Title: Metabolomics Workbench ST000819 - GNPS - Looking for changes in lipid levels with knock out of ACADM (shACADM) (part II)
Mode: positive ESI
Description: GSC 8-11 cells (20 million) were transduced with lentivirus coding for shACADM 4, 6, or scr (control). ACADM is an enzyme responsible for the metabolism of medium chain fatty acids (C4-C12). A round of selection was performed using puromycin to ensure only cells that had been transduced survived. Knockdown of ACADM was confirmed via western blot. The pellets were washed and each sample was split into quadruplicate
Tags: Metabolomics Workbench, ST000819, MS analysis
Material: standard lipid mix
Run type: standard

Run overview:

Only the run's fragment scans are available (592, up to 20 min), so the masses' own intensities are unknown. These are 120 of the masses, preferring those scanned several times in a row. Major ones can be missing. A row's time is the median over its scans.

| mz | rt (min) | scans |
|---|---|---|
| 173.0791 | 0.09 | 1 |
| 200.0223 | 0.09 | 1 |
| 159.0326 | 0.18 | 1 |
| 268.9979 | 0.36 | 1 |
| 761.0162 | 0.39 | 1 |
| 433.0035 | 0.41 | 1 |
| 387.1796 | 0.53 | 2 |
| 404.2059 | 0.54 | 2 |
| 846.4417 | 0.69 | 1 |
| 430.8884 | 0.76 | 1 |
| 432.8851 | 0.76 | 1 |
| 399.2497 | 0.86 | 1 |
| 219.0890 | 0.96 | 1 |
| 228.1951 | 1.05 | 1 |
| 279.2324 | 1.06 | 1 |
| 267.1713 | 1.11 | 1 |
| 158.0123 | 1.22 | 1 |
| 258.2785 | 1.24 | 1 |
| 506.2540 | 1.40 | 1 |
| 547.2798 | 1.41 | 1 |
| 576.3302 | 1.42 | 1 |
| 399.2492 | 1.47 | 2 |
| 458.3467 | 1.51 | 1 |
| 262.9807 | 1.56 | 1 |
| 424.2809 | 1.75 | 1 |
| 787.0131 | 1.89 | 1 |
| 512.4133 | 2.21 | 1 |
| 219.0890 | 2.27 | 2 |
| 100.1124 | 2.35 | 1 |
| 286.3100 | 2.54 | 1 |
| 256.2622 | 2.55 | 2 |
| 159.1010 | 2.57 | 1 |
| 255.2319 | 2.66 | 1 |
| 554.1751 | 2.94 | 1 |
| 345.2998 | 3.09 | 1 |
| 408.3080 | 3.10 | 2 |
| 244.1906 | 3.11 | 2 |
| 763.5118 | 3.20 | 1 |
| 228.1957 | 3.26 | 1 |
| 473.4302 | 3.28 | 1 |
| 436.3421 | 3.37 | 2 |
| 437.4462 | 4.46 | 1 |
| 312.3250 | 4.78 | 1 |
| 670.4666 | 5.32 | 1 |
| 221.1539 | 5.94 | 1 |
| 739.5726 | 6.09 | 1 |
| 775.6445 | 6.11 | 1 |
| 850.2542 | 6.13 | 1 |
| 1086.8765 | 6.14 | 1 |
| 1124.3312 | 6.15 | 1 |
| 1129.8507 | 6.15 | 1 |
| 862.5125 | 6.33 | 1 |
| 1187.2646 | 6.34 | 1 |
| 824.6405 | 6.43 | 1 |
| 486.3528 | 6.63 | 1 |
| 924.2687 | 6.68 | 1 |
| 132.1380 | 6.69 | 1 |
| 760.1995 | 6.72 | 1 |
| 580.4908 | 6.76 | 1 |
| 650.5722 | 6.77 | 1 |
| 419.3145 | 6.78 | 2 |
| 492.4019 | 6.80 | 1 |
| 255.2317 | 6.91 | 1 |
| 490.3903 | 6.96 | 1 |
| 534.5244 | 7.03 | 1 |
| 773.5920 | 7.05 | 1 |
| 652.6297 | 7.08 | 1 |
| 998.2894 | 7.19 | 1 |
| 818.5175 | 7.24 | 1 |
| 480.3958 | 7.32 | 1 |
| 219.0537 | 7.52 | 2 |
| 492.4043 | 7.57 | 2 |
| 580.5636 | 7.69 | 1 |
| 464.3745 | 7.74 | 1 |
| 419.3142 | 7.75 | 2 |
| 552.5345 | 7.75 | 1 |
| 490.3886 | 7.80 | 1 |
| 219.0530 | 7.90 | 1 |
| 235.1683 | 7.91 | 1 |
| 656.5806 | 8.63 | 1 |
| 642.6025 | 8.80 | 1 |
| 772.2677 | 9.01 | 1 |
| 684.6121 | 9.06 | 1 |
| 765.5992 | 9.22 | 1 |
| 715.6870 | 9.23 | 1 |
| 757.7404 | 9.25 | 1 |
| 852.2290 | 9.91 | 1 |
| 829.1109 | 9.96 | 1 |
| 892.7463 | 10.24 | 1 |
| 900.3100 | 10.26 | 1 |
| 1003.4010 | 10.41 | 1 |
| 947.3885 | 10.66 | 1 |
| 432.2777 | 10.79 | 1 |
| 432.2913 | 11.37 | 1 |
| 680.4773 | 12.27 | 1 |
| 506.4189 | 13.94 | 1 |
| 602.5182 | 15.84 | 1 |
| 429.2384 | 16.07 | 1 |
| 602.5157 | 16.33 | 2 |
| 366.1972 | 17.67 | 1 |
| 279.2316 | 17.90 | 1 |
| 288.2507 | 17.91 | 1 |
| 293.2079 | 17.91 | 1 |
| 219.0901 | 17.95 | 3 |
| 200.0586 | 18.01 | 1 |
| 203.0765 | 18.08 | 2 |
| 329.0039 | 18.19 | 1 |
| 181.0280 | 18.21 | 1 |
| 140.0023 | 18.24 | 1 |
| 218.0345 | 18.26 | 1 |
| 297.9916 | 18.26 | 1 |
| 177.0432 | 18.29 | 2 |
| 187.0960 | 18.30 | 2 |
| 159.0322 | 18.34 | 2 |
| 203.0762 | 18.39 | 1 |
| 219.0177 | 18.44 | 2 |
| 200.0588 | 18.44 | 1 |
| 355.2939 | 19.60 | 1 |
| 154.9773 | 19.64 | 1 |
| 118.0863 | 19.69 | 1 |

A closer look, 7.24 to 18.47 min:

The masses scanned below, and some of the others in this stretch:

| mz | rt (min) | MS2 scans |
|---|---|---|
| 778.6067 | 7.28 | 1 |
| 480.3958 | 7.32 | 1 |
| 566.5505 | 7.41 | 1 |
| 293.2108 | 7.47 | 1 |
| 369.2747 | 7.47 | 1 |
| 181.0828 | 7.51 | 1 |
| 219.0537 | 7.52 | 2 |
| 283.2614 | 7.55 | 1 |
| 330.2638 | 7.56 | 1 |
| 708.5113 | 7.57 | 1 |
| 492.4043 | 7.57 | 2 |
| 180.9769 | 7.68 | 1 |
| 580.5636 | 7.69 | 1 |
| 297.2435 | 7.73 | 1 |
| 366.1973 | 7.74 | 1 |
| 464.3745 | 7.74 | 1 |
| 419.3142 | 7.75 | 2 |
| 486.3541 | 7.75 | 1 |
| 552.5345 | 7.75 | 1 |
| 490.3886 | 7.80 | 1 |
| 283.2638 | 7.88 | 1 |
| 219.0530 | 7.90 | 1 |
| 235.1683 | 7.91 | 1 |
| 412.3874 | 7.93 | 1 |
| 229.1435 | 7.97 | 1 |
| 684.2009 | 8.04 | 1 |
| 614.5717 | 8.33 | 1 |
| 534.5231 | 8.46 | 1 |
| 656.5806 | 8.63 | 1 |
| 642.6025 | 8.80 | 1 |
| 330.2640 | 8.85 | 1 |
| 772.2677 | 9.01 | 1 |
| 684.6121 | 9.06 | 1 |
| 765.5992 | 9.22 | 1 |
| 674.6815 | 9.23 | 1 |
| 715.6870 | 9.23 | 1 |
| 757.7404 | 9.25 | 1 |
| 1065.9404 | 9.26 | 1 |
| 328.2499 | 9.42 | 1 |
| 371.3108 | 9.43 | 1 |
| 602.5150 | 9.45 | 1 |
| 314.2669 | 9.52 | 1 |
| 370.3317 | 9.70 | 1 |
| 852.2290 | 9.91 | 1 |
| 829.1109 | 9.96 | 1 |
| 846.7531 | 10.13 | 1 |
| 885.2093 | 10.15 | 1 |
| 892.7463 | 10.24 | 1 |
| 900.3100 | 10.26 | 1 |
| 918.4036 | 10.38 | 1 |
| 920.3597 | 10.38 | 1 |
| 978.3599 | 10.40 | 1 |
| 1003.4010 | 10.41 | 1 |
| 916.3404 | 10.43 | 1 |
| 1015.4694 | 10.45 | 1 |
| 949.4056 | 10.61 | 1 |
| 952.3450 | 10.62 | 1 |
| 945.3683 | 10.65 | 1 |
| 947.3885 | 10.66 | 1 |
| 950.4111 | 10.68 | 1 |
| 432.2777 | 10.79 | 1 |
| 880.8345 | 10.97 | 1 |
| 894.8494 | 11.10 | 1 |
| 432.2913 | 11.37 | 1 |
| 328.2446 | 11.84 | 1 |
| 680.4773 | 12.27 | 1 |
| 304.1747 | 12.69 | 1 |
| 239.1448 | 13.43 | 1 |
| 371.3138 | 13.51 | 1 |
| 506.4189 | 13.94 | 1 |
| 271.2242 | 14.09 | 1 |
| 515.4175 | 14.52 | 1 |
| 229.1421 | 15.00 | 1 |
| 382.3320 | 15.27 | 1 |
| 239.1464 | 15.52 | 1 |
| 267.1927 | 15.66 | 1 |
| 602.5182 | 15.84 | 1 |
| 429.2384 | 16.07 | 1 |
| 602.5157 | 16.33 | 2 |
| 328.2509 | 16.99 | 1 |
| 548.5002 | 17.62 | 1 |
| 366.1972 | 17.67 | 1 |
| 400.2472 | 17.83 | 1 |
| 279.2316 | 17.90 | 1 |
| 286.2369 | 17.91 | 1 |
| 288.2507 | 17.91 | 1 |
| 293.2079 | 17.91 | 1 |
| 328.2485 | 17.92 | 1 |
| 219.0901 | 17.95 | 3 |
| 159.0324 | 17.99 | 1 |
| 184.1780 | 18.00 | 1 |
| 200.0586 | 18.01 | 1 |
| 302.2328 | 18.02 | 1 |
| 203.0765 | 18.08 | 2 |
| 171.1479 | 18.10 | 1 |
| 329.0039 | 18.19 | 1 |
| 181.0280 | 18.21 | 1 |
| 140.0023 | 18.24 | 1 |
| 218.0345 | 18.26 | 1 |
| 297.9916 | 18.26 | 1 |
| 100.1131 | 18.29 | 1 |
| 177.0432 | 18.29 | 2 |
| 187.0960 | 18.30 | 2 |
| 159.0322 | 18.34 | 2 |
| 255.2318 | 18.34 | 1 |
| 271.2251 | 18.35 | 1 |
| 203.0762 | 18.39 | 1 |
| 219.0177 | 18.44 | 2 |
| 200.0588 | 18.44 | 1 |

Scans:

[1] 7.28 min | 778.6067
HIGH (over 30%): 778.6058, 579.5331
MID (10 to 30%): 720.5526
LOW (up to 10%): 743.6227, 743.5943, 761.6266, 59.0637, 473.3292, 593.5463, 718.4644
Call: Best ion formula, uncertain: C44H86NNaO6P+. This ion alone may not settle the call.

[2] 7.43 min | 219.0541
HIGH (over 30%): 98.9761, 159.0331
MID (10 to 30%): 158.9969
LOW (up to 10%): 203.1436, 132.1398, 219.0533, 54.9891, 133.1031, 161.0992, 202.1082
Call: Reads as metal adduct ion. (p = 0.60)

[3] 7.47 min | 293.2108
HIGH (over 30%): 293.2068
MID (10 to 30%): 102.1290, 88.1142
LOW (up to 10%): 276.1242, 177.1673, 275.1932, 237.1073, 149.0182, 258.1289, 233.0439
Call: No annotation.

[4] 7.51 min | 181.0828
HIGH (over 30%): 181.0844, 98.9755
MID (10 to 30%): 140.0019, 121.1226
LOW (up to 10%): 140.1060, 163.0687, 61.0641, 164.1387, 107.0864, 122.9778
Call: Low-mass fragments fit 61.0641 C3H9O+.

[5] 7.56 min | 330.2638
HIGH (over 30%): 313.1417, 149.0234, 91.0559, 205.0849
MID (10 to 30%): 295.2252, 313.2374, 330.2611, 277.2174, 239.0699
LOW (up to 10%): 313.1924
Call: Best ion formula, uncertain: C18H36NO4+. The call may need more than this one scan. Much of the strong signal is not assigned to this ion.

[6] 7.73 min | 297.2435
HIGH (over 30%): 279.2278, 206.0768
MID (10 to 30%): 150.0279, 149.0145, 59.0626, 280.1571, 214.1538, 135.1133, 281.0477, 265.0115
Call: Unknown.

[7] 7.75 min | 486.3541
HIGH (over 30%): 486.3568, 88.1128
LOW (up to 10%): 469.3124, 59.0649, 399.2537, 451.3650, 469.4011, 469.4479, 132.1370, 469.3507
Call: Best ion formula, uncertain: C28H49NNaO4+. This ion alone may not settle the call. (p = 0.62).
Assigned peaks: 486.3568 C28H49NNaO4+ (precursor); 88.1128 C5H14N+

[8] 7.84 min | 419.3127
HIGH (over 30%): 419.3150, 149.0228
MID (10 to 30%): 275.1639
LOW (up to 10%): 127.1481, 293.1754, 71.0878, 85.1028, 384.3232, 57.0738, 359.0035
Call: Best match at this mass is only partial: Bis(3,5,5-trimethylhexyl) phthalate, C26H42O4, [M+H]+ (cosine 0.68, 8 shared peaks). Low-mass fragments fit 127.1481 C9H19+.

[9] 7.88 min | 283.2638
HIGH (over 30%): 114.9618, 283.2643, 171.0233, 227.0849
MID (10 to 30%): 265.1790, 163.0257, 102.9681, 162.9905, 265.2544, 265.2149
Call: Best ion formula, uncertain: C18H35O2+.

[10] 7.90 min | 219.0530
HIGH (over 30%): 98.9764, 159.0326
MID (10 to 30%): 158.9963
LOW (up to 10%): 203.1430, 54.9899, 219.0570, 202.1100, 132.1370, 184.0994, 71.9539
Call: Reads as metal adduct ion. (p = 0.60)

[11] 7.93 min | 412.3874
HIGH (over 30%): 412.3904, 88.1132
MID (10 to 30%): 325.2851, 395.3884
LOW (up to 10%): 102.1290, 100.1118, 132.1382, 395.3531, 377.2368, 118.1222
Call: Low-mass fragments fit 132.1382 C7H18NO+, 118.1222 C6H16NO+, 100.1118 C6H14N+.

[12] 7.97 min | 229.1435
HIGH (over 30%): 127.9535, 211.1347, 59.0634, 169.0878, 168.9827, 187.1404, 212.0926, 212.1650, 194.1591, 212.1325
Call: No annotation.

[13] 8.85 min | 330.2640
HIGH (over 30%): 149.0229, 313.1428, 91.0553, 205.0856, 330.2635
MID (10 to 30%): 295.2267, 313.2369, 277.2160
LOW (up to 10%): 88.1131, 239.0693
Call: Best ion formula, uncertain: C18H36NO4+. The call may need more than this one scan.

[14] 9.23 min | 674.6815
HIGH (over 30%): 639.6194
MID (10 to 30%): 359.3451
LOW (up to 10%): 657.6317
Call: Reads as inorganic or metal-containing ion. (p = 0.80)

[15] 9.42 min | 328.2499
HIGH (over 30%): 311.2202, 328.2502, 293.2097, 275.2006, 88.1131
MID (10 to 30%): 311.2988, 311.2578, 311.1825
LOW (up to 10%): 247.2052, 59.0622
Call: Tentative formulas, best first: C18H34NO4+ 0.64. Under C18H34NO4+: assigned product ions: 311.2202 C18H31O4+, 293.2097 C18H29O3+, 275.2006 C18H27O2+, 247.2052 C17H27O+.

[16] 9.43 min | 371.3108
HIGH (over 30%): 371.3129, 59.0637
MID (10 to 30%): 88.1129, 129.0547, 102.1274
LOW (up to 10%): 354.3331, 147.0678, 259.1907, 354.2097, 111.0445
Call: Low-mass fragments fit 129.0547 C6H9O3+, 111.0445 C6H7O2+, 102.1274 C6H16N+.

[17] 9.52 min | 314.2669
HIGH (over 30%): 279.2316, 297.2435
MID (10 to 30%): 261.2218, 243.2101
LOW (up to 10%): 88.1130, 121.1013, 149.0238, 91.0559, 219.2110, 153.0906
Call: C18H36NO3+; most likely C18H32O3 as [M+NH4]+. No structure assigned. (p = 0.85).
Assigned peaks: 297.2435 C18H33O3+; 279.2316 C18H31O2+; 261.2218 C18H29O+; 243.2101 C18H27+; 219.2110 C16H27+; 153.0906 C9H13O2+; 121.1013 C9H13+

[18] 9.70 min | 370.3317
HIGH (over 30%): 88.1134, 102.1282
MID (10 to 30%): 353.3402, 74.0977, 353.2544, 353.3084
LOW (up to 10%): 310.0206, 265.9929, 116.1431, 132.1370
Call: Low-mass fragments fit 116.1431 C7H18N+, 102.1282 C6H16N+.

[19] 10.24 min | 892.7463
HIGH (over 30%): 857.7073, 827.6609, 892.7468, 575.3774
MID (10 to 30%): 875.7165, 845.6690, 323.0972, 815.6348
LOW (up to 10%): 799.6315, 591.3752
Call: Mass differences fit NH3 to 875.7165, H2O + NH3 to 857.7073.

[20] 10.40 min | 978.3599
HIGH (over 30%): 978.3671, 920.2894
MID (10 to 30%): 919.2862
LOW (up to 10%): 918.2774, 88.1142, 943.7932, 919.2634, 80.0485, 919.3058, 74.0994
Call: Mass differences fit C3H9N to 919.2862. Low-mass fragments fit 80.0485 C5H6N+.

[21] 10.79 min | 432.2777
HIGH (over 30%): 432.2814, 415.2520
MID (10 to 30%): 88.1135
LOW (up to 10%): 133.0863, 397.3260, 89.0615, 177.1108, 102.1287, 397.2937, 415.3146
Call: Tentative formulas, best first: C22H42NO5S+ 0.62. Mass differences fit NH3 to 415.2520. Low-mass fragments fit 133.0863 C6H13O3+.

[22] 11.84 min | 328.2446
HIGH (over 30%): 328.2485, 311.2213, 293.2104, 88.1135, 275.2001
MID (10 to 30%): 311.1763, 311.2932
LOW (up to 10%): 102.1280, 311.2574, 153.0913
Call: Low-mass fragments fit 102.1280 C6H16N+.

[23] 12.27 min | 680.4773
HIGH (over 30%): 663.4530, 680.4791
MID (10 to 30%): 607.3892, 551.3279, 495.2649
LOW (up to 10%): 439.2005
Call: [M+NH4]+ of C42H63O4P; probably Tris(2,4-di-tert-butylphenyl)phosphate, CC(C)(C)c1ccc(OP(=O)(Oc2ccc(C(C)(C)C)cc2C(C)(C)C)Oc2ccc(C(C)(C)C)cc2C(C)(C)C)c(C(C)(C)C)c1 or a near isomer. (p = 0.78). Class: Organic phosphoric acids and derivatives.
Structure candidates for C42H63O4P [M+NH4]+, most likely first: Tris(2,4-di-tert-butylphenyl)phosphate, CC(C)(C)c1ccc(OP(=O)(Oc2ccc(C(C)(C)C)cc2C(C)(C)C)Oc2ccc(C(C)(C)C)cc2C(C)(C)C)c(C(C)(C)C)c1, p=0.36; tris(3,5-ditert-butylphenyl) phosphate, CC(C)(C)c1cc(OP(=O)(Oc2cc(C(C)(C)C)cc(C(C)(C)C)c2)Oc2cc(C(C)(C)C)cc(C(C)(C)C)c2)cc(C(C)(C)C)c1, p=0.04; other, p=0.60
Assigned peaks: 680.4791 C42H67NO4P+ (precursor); 663.4530 C42H64O4P+; 607.3892 C38H56O4P+; 551.3279 C34H48O4P+; 495.2649 C30H40O4P+

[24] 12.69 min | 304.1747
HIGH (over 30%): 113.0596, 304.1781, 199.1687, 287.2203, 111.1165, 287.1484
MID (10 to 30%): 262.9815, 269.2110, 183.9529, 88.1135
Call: Mass differences fit NH3 to 287.1484. Low-mass fragments fit 113.0596 C6H9O2+, 111.1165 C8H15+.

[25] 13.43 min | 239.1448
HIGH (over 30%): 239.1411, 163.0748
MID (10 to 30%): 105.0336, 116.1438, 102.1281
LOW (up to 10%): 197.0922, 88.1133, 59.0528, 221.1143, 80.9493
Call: Low-mass fragments fit 116.1438 C7H18N+.

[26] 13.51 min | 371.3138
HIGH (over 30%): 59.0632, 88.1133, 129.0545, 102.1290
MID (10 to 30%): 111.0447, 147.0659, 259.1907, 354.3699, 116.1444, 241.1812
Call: Low-mass fragments fit 129.0545 C6H9O3+, 111.0447 C6H7O2+.

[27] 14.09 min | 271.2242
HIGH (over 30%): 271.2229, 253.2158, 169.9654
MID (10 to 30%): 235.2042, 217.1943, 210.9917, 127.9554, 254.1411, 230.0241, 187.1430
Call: Unknown.

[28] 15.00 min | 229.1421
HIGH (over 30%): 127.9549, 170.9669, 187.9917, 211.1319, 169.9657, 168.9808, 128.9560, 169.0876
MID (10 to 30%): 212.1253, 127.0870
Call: Mass differences fit H2O to 211.1319.

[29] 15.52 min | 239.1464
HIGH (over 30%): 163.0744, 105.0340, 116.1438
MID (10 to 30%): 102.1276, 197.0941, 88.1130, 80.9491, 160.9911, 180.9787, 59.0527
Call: Low-mass fragments fit 116.1438 C7H18N+, 102.1276 C6H16N+.

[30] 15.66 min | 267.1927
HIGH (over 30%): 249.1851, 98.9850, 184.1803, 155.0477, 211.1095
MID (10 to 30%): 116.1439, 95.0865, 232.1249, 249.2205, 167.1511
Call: Low-mass fragments fit 116.1439 C7H18N+.

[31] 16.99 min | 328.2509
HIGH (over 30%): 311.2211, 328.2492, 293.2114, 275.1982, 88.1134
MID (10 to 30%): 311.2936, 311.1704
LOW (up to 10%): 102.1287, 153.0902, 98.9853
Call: Best ion formula, uncertain: C18H34NO4+. (p = 0.79).
Assigned peaks: 328.2492 C18H34NO4+ (precursor); 311.2211 C18H31O4+; 293.2114 C18H29O3+; 153.0902 C9H13O2+

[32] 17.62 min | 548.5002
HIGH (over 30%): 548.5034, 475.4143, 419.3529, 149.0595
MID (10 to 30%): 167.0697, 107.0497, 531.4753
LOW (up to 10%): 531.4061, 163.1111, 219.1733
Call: [M+NH4]+ of C35H62O3; probably Irganox 1076, CCCCCCCCCCCCCCCCCCOC(=O)CCc1cc(C(C)(C)C)c(O)c(C(C)(C)C)c1 or a near isomer. (p = 0.87). Class: Fatty Acyls.
Structure candidates for C35H62O3 [M+NH4]+, most likely first: Irganox 1076, CCCCCCCCCCCCCCCCCCOC(=O)CCc1cc(C(C)(C)C)c(O)c(C(C)(C)C)c1, p=0.39; octadecyl 3-(2,3-ditert-butyl-4-hydroxyphenyl)propanoate, CCCCCCCCCCCCCCCCCCOC(=O)CCc1ccc(O)c(C(C)(C)C)c1C(C)(C)C, p=0.03; other, p=0.58
Assigned peaks: 548.5034 C35H66NO3+ (precursor); 531.4753 C35H63O3+; 475.4143 C31H55O3+; 419.3529 C27H47O3+; 167.0697 C9H11O3+; 163.1111 C11H15O+; 149.0595 C9H9O2+; 107.0497 C7H7O+

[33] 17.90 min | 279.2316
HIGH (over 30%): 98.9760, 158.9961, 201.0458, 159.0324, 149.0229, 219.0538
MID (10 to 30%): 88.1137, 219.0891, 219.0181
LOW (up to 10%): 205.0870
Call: Best ion formula, uncertain: C18H31O2+. Possibly formed in the source. Much of the strong signal is not assigned to this ion.

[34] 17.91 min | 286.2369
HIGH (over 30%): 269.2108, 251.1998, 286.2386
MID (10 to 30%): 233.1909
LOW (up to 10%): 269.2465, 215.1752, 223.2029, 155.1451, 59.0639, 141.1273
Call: C16H32NO3+; most likely C16H28O3 as [M+NH4]+. No structure assigned. A better scan would help confirm this. (p = 0.78).
Assigned peaks: 286.2386 C16H32NO3+ (precursor); 269.2108 C16H29O3+; 251.1998 C16H27O2+; 141.1273 C9H17O+

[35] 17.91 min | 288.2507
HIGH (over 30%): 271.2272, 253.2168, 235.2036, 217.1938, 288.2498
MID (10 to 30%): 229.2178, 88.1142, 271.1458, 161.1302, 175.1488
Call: Unassigned.

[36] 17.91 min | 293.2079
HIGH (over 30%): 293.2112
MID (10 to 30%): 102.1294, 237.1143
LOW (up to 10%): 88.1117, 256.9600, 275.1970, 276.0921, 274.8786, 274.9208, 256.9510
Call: Mass differences fit H2O to 275.1970. Low-mass fragments fit 88.1117 C5H14N+.

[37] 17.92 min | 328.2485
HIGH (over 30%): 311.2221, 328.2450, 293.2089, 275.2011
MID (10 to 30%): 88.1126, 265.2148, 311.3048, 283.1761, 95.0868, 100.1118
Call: Tentative formulas, best first: C18H34NO4+ 0.91. Under C18H34NO4+: fragment formulas: 311.2221 C18H31O4+, 293.2089 C18H29O3+, 275.2011 C18H27O2+, 265.2148 C17H29O2+. Mass differences fit NH3 to 311.2221.

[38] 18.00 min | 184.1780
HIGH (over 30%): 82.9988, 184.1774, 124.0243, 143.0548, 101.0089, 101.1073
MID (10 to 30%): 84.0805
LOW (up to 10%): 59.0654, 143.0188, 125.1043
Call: No confident match or formula.

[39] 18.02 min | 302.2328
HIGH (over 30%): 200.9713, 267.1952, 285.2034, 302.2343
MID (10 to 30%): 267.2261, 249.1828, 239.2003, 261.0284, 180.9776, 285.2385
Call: Best ion formula, uncertain: C16H32NO4+. Much of the strong signal is not assigned to this ion.

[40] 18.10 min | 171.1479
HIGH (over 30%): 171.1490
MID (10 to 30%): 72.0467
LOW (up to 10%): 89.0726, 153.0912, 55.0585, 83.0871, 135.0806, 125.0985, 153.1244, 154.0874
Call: C9H19N2O+; most likely C9H18N2O as [M+H]+. No structure assigned.

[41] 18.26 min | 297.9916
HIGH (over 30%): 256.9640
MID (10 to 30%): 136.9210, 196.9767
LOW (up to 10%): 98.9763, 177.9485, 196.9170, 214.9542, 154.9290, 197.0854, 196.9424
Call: Reads as inorganic or metal-containing ion. (p = 0.80)

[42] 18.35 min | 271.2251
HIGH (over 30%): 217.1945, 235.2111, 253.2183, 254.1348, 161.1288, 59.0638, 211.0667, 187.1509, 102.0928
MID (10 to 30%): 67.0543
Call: Composition C16H31O3+; not identified further. A better scan would help confirm this.

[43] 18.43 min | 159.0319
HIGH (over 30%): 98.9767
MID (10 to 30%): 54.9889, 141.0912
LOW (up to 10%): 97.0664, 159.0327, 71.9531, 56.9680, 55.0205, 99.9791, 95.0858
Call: Reads as inorganic or metal-containing ion. A better scan would help confirm this. (p = 0.67)

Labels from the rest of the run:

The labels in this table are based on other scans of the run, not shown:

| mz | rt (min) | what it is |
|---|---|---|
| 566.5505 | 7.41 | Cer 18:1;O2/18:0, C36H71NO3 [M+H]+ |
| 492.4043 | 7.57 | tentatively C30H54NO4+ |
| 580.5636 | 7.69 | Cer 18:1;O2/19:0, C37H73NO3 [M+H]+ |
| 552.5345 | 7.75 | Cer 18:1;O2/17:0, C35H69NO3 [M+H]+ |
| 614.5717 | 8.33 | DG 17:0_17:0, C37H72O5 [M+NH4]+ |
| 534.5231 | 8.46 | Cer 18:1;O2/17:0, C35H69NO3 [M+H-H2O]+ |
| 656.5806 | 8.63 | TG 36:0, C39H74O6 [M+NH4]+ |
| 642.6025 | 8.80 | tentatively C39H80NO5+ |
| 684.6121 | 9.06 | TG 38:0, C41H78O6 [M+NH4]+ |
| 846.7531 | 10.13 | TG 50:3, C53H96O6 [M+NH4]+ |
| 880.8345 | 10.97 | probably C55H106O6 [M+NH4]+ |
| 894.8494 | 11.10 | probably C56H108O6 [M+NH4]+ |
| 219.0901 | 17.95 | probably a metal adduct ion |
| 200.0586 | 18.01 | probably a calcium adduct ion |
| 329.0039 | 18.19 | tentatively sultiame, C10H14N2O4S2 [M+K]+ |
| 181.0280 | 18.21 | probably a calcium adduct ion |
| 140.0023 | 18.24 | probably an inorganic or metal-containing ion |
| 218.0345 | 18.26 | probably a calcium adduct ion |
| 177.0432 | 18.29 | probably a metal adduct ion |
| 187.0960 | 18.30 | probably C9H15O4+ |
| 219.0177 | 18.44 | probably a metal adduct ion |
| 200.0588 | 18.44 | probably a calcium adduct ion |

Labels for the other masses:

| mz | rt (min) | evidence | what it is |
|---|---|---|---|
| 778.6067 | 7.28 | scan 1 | tentatively C44H86NNaO6P+ |
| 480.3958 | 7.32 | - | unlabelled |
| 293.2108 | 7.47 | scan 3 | unlabelled |
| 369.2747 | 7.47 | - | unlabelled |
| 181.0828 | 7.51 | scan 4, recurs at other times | unlabelled (perhaps background, or a peak's tail) |
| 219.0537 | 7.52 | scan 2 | probably a metal adduct ion |
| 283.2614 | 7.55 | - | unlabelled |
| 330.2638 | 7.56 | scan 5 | tentatively C18H36NO4+ (the spectrum may be mixed) |
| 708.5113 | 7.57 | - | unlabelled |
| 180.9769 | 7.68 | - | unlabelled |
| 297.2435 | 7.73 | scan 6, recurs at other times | unlabelled (perhaps background, or a peak's tail) |
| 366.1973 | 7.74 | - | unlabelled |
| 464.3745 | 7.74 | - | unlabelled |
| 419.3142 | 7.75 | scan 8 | unlabelled |
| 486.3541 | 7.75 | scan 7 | tentatively C28H49NNaO4+ |
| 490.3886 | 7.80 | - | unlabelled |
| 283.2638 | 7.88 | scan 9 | tentatively C18H35O2+ |
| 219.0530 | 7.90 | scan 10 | probably a metal adduct ion |
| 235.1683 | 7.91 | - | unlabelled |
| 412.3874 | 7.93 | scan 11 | unlabelled |
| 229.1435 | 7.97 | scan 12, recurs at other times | unlabelled (perhaps background, or a peak's tail) |
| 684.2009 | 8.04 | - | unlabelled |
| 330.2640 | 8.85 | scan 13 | tentatively C18H36NO4+ |
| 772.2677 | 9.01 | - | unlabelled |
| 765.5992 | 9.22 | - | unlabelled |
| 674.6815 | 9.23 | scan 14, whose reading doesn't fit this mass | unlabelled |
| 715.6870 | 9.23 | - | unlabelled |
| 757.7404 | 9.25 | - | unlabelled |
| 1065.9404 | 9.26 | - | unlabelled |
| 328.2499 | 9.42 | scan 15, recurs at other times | unlabelled (perhaps background, or a peak's tail) |
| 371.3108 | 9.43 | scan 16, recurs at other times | unlabelled (perhaps background, or a peak's tail) |
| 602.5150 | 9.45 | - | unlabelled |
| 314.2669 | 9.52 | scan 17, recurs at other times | probably C18H32O3 [M+NH4]+ (perhaps background, or a peak's tail) |
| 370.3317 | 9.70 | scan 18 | unlabelled |
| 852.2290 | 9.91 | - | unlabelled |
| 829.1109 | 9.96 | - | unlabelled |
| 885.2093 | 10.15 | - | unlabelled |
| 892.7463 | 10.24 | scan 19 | unlabelled |
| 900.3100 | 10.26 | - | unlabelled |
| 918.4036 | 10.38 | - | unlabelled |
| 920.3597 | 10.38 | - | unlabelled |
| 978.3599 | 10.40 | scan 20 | unlabelled |
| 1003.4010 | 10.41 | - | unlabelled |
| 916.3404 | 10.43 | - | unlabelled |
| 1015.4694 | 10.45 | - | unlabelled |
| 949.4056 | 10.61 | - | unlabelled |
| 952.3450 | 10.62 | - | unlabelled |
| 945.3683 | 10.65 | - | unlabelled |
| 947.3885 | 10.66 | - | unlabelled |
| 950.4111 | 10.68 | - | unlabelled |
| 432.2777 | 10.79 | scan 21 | unlabelled |
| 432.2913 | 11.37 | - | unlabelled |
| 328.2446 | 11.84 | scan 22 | unlabelled |
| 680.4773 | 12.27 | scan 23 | likely Tris(2,4-di-tert-butylphenyl)phosphate or an isomer, C42H63O4P [M+NH4]+, usually a lab contaminant |
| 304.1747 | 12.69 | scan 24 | unlabelled |
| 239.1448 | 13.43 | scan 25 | unlabelled |
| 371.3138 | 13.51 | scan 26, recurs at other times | unlabelled (perhaps background, or a peak's tail) |
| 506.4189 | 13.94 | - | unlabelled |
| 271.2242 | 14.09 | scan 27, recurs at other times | unlabelled (perhaps background, or a peak's tail) |
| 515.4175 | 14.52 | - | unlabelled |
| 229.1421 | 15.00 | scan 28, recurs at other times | unlabelled (perhaps background, or a peak's tail) |
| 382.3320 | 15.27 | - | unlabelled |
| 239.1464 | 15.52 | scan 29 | unlabelled |
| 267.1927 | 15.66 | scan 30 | unlabelled |
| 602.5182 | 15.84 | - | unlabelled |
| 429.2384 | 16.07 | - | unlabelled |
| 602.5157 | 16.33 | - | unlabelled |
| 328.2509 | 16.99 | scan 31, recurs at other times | tentatively C18H34NO4+ (perhaps background, or a peak's tail) |
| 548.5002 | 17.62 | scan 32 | likely Irganox 1076 or an isomer, C35H62O3 [M+NH4]+, usually a lab contaminant |
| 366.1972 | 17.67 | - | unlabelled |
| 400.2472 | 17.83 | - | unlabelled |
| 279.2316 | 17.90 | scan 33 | tentatively C18H31O2+ (the spectrum may be mixed) |
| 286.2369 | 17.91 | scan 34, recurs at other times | probably C16H28O3 [M+NH4]+ (perhaps background, or a peak's tail) |
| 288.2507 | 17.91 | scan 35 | unlabelled |
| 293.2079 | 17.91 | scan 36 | unlabelled |
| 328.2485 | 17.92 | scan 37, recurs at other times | unlabelled (perhaps background, or a peak's tail) |
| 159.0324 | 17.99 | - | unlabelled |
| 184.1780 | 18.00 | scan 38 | unlabelled |
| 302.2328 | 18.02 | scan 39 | tentatively C16H32NO4+ (the spectrum may be mixed) |
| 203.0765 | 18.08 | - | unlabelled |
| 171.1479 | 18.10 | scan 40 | probably C9H18N2O [M+H]+ |
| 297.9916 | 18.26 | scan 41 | probably an inorganic or metal-containing ion |
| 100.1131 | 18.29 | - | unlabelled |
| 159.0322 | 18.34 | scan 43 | probably an inorganic or metal-containing ion |
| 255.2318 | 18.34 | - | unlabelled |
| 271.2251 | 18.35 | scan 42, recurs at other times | probably C16H31O3+ (perhaps background, or a peak's tail) |
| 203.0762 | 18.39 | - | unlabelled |